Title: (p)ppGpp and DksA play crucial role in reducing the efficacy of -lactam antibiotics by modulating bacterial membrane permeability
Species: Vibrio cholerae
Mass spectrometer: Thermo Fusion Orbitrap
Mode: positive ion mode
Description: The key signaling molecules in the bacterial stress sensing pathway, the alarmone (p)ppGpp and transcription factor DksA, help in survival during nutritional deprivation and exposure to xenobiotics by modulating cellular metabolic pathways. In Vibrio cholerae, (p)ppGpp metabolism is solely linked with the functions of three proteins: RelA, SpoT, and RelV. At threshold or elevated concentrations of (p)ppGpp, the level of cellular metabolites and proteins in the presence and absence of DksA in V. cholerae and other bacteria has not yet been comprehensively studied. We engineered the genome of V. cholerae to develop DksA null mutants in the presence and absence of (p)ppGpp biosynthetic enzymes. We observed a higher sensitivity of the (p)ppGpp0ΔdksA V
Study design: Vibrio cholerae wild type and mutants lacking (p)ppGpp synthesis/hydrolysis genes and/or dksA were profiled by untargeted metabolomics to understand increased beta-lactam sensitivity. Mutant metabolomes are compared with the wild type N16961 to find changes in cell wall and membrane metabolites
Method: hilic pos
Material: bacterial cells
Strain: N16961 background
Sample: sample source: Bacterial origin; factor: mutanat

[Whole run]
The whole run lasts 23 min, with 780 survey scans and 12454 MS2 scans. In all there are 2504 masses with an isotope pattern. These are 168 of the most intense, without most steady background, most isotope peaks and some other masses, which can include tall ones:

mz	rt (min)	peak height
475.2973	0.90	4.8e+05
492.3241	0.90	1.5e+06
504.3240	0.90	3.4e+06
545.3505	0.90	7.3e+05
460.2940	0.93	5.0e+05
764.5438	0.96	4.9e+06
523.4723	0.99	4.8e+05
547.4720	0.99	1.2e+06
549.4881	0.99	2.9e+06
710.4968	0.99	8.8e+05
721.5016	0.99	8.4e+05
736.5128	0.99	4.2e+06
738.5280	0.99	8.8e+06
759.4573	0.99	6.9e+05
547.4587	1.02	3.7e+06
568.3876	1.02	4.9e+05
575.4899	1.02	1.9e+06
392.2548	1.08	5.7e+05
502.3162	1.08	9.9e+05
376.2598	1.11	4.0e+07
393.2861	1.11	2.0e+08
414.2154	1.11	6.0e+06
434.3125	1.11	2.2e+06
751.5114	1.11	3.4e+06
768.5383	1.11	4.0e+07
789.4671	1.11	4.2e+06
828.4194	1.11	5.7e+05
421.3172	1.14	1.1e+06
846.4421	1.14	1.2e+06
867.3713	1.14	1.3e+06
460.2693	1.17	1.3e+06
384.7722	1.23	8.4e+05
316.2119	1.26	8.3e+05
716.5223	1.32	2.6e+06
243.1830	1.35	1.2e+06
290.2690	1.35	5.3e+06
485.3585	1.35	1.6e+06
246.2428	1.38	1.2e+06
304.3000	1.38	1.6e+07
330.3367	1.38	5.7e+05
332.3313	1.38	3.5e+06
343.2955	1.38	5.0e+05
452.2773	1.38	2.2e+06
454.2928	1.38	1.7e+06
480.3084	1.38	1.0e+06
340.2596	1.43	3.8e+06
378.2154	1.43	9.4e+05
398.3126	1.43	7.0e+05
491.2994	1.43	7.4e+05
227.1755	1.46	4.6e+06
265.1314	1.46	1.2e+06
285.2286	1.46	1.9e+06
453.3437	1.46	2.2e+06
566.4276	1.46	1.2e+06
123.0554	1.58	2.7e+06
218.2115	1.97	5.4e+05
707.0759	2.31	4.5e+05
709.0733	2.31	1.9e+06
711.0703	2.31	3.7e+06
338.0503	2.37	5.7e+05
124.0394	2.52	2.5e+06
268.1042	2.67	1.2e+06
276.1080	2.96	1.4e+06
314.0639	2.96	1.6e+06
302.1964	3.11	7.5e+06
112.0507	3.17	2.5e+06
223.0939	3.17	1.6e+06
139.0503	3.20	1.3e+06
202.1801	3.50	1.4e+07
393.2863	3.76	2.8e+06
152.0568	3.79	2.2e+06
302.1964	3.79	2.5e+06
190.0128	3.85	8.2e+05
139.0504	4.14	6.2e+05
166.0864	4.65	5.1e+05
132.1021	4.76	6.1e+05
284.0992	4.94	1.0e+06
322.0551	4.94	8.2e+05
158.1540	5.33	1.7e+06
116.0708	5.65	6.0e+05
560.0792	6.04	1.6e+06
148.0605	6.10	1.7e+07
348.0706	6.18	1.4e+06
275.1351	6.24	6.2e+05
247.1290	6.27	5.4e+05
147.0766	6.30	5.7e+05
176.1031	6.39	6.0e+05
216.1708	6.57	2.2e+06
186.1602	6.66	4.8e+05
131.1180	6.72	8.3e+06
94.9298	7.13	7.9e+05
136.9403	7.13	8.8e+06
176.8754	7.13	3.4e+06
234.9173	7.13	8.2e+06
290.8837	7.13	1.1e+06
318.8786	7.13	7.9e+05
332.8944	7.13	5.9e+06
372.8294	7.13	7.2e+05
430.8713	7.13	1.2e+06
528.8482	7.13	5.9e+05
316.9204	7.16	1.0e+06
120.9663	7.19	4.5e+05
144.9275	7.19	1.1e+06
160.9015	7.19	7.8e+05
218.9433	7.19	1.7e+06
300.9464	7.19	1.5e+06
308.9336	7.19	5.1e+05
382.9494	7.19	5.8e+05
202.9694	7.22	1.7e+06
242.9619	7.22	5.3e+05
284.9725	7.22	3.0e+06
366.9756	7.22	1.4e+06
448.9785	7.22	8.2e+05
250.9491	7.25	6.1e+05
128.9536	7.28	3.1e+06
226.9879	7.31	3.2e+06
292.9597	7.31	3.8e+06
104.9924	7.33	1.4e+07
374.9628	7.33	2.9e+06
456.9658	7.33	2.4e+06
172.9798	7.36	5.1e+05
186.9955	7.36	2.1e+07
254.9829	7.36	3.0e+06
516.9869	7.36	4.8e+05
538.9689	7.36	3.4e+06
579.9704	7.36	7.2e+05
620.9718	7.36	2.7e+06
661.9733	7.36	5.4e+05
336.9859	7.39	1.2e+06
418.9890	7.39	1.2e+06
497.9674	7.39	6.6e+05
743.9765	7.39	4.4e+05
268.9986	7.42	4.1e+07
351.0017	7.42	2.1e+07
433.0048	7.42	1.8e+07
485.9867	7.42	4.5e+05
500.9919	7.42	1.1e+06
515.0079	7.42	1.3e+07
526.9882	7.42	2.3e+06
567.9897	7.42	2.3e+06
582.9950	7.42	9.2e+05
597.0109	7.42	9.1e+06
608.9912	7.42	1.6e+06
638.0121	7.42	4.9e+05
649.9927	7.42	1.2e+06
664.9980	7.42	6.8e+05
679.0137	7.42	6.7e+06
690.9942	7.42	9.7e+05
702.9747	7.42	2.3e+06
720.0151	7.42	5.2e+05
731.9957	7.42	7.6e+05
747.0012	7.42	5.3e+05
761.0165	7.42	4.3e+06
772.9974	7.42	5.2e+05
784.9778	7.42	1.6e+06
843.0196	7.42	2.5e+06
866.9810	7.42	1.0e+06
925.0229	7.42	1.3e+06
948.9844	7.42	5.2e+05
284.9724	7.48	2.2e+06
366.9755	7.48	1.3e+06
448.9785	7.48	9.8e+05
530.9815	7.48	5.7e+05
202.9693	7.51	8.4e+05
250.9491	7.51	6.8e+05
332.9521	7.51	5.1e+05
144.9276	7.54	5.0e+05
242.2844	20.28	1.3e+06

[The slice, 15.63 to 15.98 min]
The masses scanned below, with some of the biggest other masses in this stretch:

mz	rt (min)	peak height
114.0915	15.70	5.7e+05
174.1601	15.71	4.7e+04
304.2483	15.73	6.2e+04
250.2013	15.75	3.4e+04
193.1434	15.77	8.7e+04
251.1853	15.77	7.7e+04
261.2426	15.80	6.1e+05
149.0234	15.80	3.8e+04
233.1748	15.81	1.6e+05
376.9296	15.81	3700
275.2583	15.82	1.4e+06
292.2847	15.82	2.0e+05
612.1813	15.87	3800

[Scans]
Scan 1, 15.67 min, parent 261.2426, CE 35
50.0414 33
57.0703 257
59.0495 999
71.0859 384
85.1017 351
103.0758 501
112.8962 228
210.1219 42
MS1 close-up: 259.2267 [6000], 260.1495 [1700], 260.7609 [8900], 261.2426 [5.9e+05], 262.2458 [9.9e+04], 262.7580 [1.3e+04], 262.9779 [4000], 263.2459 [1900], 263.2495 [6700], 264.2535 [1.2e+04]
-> C15H33O3+; most likely C15H32O3 as [M+H]+. No structure assigned. Class: Organooxygen compounds.
Assigned peaks: 103.0758 C5H11O2+ (loss of C10H22O); 85.1017 C6H13+ (loss of C9H20O3); 71.0859 C5H11+ (loss of C10H22O3); 59.0495 C3H7O+; 57.0703 C4H9+
Candidates for C15H32O3 [M+H]+, with the chance of each: 1-[2-(2-methoxyethoxy)ethoxy]decane, CCCCCCCCCCOCCOCCOC (0.45); other (0.55)

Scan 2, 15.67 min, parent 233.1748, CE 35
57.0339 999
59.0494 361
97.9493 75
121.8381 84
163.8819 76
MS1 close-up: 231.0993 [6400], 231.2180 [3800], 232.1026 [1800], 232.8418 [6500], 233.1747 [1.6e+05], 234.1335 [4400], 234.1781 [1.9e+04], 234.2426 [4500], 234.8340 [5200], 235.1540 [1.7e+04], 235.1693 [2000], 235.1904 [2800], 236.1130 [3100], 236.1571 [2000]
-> The ion is C12H25O4+.
Assigned peaks: 59.0494 C3H7O+ (loss of C9H18O3); 57.0339 C3H5O+ (loss of C9H20O3)
Candidates, with the chance of each: Tetrapropylene glycol, CC(O)COC(C)COC(C)COC(C)CO as [M+H-H2O]+ (0.05); 3-[3-(3-prop-2-enoxypropoxy)propoxy]propan-1-ol, C=CCOCCCOCCCOCCCO as [M+H]+ (0.04); CC=COC(C)COCC(C)OCC(C)O as [M+H]+ (in silico) (0.03); other (0.88)

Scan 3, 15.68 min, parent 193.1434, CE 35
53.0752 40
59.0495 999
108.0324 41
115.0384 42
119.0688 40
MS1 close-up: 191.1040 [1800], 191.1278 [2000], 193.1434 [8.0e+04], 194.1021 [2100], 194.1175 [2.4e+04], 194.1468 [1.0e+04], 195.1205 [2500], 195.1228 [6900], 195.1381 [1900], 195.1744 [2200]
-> The ion is C9H21O4+.
Assigned peaks: 59.0495 C3H7O+ (loss of C6H14O3)
Candidates for C9H20O4 [M+H]+, with the chance of each: CC(CO)OCCCOCCCO (in silico) (0.07); 2-[2-(1-hydroxypropan-2-yloxy)propoxy]propan-1-ol, CC(CO)OCC(C)OC(C)CO (0.03); 1,1,3-triethoxypropan-2-ol, CCOCC(O)C(OCC)OCC (in silico) (0.03); other (0.87)

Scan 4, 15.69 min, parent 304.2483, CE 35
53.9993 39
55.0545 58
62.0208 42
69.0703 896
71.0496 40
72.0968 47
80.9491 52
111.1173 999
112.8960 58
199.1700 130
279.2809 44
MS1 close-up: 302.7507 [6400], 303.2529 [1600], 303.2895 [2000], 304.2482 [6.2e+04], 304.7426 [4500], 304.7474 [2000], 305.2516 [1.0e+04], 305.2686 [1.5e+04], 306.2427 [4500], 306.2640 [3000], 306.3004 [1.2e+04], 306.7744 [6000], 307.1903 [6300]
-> [M+NH4]+ of C16H30O4: 2,2,4-Trimethyl-1,3-pentadienol diisobutyrate, CC(C)C(=O)OCC(C)(C)C(OC(=O)C(C)C)C(C)C.
Assigned peaks: 199.1700 C12H23O2+ (loss of C4H11NO2); 111.1173 C8H15+ (loss of C8H19NO4); 71.0496 C4H7O+; 69.0703 C5H9+; 55.0545 C4H7+
Candidates for C16H30O4 [M+NH4]+, with the chance of each: 2,2,4-Trimethyl-1,3-pentadienol diisobutyrate, CC(C)C(=O)OCC(C)(C)C(OC(=O)C(C)C)C(C)C (0.90); other (0.10)

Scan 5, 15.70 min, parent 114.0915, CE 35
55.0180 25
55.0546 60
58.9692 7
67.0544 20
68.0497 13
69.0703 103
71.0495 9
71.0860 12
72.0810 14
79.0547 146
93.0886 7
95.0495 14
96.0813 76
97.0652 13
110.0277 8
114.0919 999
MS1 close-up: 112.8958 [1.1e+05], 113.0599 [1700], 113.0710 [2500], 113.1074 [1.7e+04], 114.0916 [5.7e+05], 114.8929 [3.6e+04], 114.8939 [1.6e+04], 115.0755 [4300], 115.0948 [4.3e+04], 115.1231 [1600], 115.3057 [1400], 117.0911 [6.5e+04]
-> The ion is C6H12NO+.
Assigned peaks: 114.0919 C6H12NO+ (precursor); 97.0652 C6H9O+ (loss of NH3); 96.0813 C6H10N+ (loss of H2O); 79.0547 C6H7+ (loss of H2O + NH3); 72.0810 C4H10N+ (loss of C2H2O); 71.0860 C5H11+ (loss of HNCO); 71.0495 C4H7O+ (loss of C2H5N); 69.0703 C5H9+ (loss of CH3NO); 68.0497 C4H6N+ (loss of C2H6O); 67.0544 C5H7+ (loss of CH5NO); 55.0546 C4H7+ (loss of C2H5NO); 55.0180 C3H3O+ (loss of C3H9N)

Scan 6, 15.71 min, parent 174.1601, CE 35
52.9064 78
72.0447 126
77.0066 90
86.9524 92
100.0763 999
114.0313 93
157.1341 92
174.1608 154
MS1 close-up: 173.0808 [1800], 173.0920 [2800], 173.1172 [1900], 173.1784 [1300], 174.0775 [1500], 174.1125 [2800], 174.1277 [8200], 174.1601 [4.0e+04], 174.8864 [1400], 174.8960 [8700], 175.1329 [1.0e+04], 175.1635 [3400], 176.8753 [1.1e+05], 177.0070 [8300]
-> C8H20N3O+; most likely C8H19N3O as [M+H]+. No structure assigned. Class: Carboxylic acids and derivatives.
Assigned peaks: 174.1608 C8H20N3O+ (precursor); 157.1341 C8H17N2O+ (loss of NH3); 100.0763 C5H10NO+ (loss of C3H10N2); 72.0447 C3H6NO+ (loss of C5H14N2)
Candidates for C8H19N3O [M+H]+, with the chance of each: N-[3-(3-aminopropylamino)propyl]acetamide, CC(=O)NCCCNCCCN (0.62); other (0.38)

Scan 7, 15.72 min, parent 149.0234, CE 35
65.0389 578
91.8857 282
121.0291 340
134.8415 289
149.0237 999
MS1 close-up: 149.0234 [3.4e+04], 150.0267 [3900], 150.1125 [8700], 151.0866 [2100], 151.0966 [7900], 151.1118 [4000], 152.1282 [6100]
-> The ion is C8H5O3+.
Assigned peaks: 149.0237 C8H5O3+ (precursor); 121.0291 C7H5O2+ (loss of CO); 65.0389 C5H5+ (loss of C3O3)

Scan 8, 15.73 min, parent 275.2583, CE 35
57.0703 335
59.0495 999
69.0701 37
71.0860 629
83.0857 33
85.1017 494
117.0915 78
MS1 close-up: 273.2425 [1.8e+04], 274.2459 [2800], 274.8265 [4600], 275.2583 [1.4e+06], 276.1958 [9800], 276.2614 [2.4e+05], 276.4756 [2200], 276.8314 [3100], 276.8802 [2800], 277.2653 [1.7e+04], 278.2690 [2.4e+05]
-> C16H35O3+; most likely C16H34O3 as [M+H]+. No structure assigned.
Assigned peaks: 117.0915 C6H13O2+ (loss of C10H22O); 85.1017 C6H13+ (loss of C10H22O3); 71.0860 C5H11+; 59.0495 C3H7O+; 57.0703 C4H9+
Candidates for C16H34O3 [M+H]+, with the chance of each: 1-(1-decoxypropan-2-yloxy)propan-2-ol, CCCCCCCCCCOCC(C)OCC(C)O (0.11); CC(C)CCCC(C)CCOCC(C)OCC(C)O (in silico) (0.08); other (0.81)

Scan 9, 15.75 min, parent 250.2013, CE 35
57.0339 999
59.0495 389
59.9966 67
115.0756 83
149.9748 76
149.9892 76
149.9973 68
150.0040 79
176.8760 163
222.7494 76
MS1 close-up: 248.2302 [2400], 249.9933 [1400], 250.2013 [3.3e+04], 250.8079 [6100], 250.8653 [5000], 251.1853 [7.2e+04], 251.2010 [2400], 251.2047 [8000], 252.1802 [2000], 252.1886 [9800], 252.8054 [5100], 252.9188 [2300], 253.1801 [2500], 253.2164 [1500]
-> The ion is C12H28NO4+. This ion alone may not settle the call.
Assigned peaks: 115.0756 C6H11O2+; 59.0495 C3H7O+ (loss of C9H21NO3); 57.0339 C3H5O+

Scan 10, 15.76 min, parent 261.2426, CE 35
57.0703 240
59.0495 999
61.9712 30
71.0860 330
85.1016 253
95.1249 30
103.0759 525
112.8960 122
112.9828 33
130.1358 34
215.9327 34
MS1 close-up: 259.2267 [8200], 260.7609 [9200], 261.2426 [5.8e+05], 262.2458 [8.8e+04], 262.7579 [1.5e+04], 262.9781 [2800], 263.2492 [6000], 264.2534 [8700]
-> C15H33O3+; most likely C15H32O3 as [M+H]+. No structure assigned. Class: Organooxygen compounds.
Assigned peaks: 103.0759 C5H11O2+ (loss of C10H22O); 85.1016 C6H13+ (loss of C9H20O3); 71.0860 C5H11+ (loss of C10H22O3); 59.0495 C3H7O+; 57.0703 C4H9+
Candidates for C15H32O3 [M+H]+, with the chance of each: 1-[2-(2-methoxyethoxy)ethoxy]decane, CCCCCCCCCCOCCOCCOC (0.45); other (0.55)

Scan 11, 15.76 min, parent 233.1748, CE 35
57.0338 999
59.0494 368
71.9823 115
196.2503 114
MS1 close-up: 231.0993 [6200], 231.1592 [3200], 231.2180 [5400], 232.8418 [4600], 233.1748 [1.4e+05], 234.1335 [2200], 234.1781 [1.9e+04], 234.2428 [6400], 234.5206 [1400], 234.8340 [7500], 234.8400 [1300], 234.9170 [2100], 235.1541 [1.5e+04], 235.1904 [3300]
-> The ion is C12H25O4+.
Assigned peaks: 59.0494 C3H7O+ (loss of C9H18O3); 57.0338 C3H5O+ (loss of C9H20O3)
Candidates, with the chance of each: Tetrapropylene glycol, CC(O)COC(C)COC(C)COC(C)CO as [M+H-H2O]+ (0.05); CC=COC(C)COCC(C)OCC(C)O as [M+H]+ (in silico) (0.04); 3-[3-(3-prop-2-enoxypropoxy)propoxy]propan-1-ol, C=CCOCCCOCCCOCCCO as [M+H]+ (0.04); other (0.87)

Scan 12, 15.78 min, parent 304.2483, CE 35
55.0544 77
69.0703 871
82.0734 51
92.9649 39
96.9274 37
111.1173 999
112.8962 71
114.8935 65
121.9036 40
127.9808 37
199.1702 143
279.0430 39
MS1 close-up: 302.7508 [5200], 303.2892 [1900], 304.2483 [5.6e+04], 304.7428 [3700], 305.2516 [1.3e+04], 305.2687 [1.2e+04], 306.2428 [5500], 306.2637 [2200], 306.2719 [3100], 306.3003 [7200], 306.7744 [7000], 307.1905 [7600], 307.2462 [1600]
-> [M+NH4]+ of C16H30O4: 2,2,4-Trimethyl-1,3-pentadienol diisobutyrate, CC(C)C(=O)OCC(C)(C)C(OC(=O)C(C)C)C(C)C. Class: Carboxylic acids and derivatives.
Assigned peaks: 199.1702 C12H23O2+ (loss of C4H11NO2); 111.1173 C8H15+ (loss of C8H19NO4); 69.0703 C5H9+; 55.0544 C4H7+
Candidates for C16H30O4 [M+NH4]+, with the chance of each: 2,2,4-Trimethyl-1,3-pentadienol diisobutyrate, CC(C)C(=O)OCC(C)(C)C(OC(=O)C(C)C)C(C)C (0.91); other (0.09)

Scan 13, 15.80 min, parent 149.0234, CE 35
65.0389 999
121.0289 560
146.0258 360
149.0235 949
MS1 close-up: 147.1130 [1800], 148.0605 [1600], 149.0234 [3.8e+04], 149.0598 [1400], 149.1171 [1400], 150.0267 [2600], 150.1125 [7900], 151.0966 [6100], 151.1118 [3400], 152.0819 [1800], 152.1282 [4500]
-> The ion is C8H5O3+.
Assigned peaks: 149.0235 C8H5O3+ (precursor); 121.0289 C7H5O2+ (loss of CO); 65.0389 C5H5+ (loss of C3O3)

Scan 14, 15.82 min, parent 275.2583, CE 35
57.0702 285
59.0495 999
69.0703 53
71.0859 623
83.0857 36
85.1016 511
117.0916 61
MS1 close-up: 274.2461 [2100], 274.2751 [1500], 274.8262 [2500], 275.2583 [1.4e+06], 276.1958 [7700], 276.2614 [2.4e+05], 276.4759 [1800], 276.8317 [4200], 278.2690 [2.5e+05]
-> C16H35O3+; most likely C16H34O3 as [M+H]+. No structure assigned.
Assigned peaks: 117.0916 C6H13O2+ (loss of C10H22O); 85.1016 C6H13+ (loss of C10H22O3); 71.0859 C5H11+; 69.0703 C5H9+; 59.0495 C3H7O+; 57.0702 C4H9+
Candidates for C16H34O3 [M+H]+, with the chance of each: 1-(1-decoxypropan-2-yloxy)propan-2-ol, CCCCCCCCCCOCC(C)OCC(C)O (0.11); CC(C)CCCC(C)CCOCC(C)OCC(C)O (in silico) (0.08); other (0.81)

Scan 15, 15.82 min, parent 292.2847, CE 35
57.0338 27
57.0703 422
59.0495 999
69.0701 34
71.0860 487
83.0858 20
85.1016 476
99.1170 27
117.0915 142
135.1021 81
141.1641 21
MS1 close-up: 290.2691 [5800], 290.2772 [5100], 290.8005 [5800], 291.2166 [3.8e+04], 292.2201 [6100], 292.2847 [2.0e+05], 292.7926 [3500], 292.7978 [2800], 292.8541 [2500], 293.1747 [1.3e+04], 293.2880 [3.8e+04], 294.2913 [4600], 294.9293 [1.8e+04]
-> C16H38NO3+; most likely C16H34O3 as [M+NH4]+. No structure assigned.
Assigned peaks: 135.1021 C6H15O3+ (loss of C10H23N); 117.0915 C6H13O2+; 85.1016 C6H13+; 71.0860 C5H11+; 59.0495 C3H7O+; 57.0703 C4H9+

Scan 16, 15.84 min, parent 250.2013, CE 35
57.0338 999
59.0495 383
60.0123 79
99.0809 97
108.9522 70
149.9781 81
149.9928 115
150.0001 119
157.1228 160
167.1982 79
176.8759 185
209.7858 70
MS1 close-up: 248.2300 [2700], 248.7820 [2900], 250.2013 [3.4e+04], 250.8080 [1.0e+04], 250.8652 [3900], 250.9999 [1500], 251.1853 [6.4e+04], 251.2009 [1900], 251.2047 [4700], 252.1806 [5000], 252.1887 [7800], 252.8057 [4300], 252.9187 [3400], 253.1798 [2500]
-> The ion is C12H28NO4+. This ion alone may not settle the call.
Assigned peaks: 157.1228 C9H17O2+; 99.0809 C6H11O+; 59.0495 C3H7O+ (loss of C9H21NO3); 57.0338 C3H5O+

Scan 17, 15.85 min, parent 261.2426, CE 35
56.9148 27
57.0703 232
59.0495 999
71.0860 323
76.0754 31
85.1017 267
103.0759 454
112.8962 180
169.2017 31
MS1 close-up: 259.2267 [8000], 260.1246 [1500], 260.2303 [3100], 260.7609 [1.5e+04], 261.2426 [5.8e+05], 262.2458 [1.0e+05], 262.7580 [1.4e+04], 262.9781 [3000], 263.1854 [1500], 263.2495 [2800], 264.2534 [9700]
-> C15H33O3+; most likely C15H32O3 as [M+H]+. No structure assigned. Class: Organooxygen compounds.
Assigned peaks: 103.0759 C5H11O2+ (loss of C10H22O); 85.1017 C6H13+ (loss of C9H20O3); 71.0860 C5H11+ (loss of C10H22O3); 59.0495 C3H7O+; 57.0703 C4H9+
Candidates for C15H32O3 [M+H]+, with the chance of each: 1-[2-(2-methoxyethoxy)ethoxy]decane, CCCCCCCCCCOCCOCCOC (0.45); other (0.55)

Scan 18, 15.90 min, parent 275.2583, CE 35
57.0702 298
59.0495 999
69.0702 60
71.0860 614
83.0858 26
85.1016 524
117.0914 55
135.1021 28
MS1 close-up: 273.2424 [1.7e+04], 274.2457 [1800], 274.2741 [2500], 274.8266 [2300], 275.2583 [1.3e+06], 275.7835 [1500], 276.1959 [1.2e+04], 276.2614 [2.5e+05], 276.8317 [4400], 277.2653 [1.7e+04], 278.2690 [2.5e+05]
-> C16H35O3+; most likely C16H34O3 as [M+H]+. No structure assigned.
Assigned peaks: 117.0914 C6H13O2+ (loss of C10H22O); 85.1016 C6H13+ (loss of C10H22O3); 71.0860 C5H11+; 69.0702 C5H9+; 59.0495 C3H7O+; 57.0702 C4H9+
Candidates for C16H34O3 [M+H]+, with the chance of each: 1-(1-decoxypropan-2-yloxy)propan-2-ol, CCCCCCCCCCOCC(C)OCC(C)O (0.11); CC(C)CCCC(C)CCOCC(C)OCC(C)O (in silico) (0.08); other (0.81)

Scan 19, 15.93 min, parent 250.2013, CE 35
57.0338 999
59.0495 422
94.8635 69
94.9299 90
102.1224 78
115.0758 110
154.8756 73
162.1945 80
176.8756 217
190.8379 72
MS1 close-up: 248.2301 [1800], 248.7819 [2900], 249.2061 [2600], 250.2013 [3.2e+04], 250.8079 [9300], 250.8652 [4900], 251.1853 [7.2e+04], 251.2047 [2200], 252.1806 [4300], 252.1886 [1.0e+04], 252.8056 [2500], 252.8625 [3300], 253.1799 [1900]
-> The ion is C12H28NO4+. This ion alone may not settle the call.
Assigned peaks: 115.0758 C6H11O2+; 59.0495 C3H7O+ (loss of C9H21NO3); 57.0338 C3H5O+

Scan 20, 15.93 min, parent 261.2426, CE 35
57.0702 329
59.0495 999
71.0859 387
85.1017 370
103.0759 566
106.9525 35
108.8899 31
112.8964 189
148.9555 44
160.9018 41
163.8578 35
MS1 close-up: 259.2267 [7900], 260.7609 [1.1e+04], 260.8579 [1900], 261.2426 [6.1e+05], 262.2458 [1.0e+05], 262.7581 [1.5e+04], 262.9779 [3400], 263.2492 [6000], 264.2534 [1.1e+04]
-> C15H33O3+; most likely C15H32O3 as [M+H]+. No structure assigned. Class: Organooxygen compounds.
Assigned peaks: 103.0759 C5H11O2+ (loss of C10H22O); 85.1017 C6H13+ (loss of C9H20O3); 71.0859 C5H11+ (loss of C10H22O3); 59.0495 C3H7O+; 57.0702 C4H9+
Candidates for C15H32O3 [M+H]+, with the chance of each: 1-[2-(2-methoxyethoxy)ethoxy]decane, CCCCCCCCCCOCCOCCOC (0.45); other (0.55)

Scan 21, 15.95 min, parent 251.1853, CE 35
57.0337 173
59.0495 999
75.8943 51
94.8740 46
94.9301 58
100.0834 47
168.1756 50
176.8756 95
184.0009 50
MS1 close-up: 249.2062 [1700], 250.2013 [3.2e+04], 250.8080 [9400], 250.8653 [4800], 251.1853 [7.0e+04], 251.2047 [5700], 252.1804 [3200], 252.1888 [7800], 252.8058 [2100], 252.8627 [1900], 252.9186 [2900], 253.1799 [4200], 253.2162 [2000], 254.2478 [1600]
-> The ion is C12H27O5+. This ion alone may not settle the call.
Assigned peaks: 59.0495 C3H7O+ (loss of C9H20O4); 57.0337 C3H5O+

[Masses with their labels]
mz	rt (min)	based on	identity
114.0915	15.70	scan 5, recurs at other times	C6H12NO+ (perhaps background, or a peak's tail)
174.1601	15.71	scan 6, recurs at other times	probably C8H19N3O [M+H]+ (perhaps background, or a peak's tail)
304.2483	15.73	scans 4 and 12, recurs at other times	2,2,4-Trimethyl-1,3-pentadienol diisobutyrate, C16H30O4 [M+NH4]+, usually a lab contaminant (perhaps background, or a peak's tail)
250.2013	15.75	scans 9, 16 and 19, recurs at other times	probably C12H28NO4+ (perhaps background, or a peak's tail)
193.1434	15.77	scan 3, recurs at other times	C9H21O4+ (perhaps background, or a peak's tail)
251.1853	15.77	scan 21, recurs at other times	probably C12H27O5+ (perhaps background, or a peak's tail)
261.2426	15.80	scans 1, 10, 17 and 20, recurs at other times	probably C15H32O3 [M+H]+ (perhaps background, or a peak's tail)
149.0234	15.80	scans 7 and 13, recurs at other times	C8H5O3+ (perhaps background, or a peak's tail)
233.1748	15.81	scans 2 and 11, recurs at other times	C12H25O4+ (perhaps background, or a peak's tail)
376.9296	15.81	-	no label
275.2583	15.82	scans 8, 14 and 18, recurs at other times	probably C16H34O3 [M+H]+ (perhaps background, or a peak's tail)
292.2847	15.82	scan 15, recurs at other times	probably C16H34O3 [M+NH4]+ (perhaps background, or a peak's tail)
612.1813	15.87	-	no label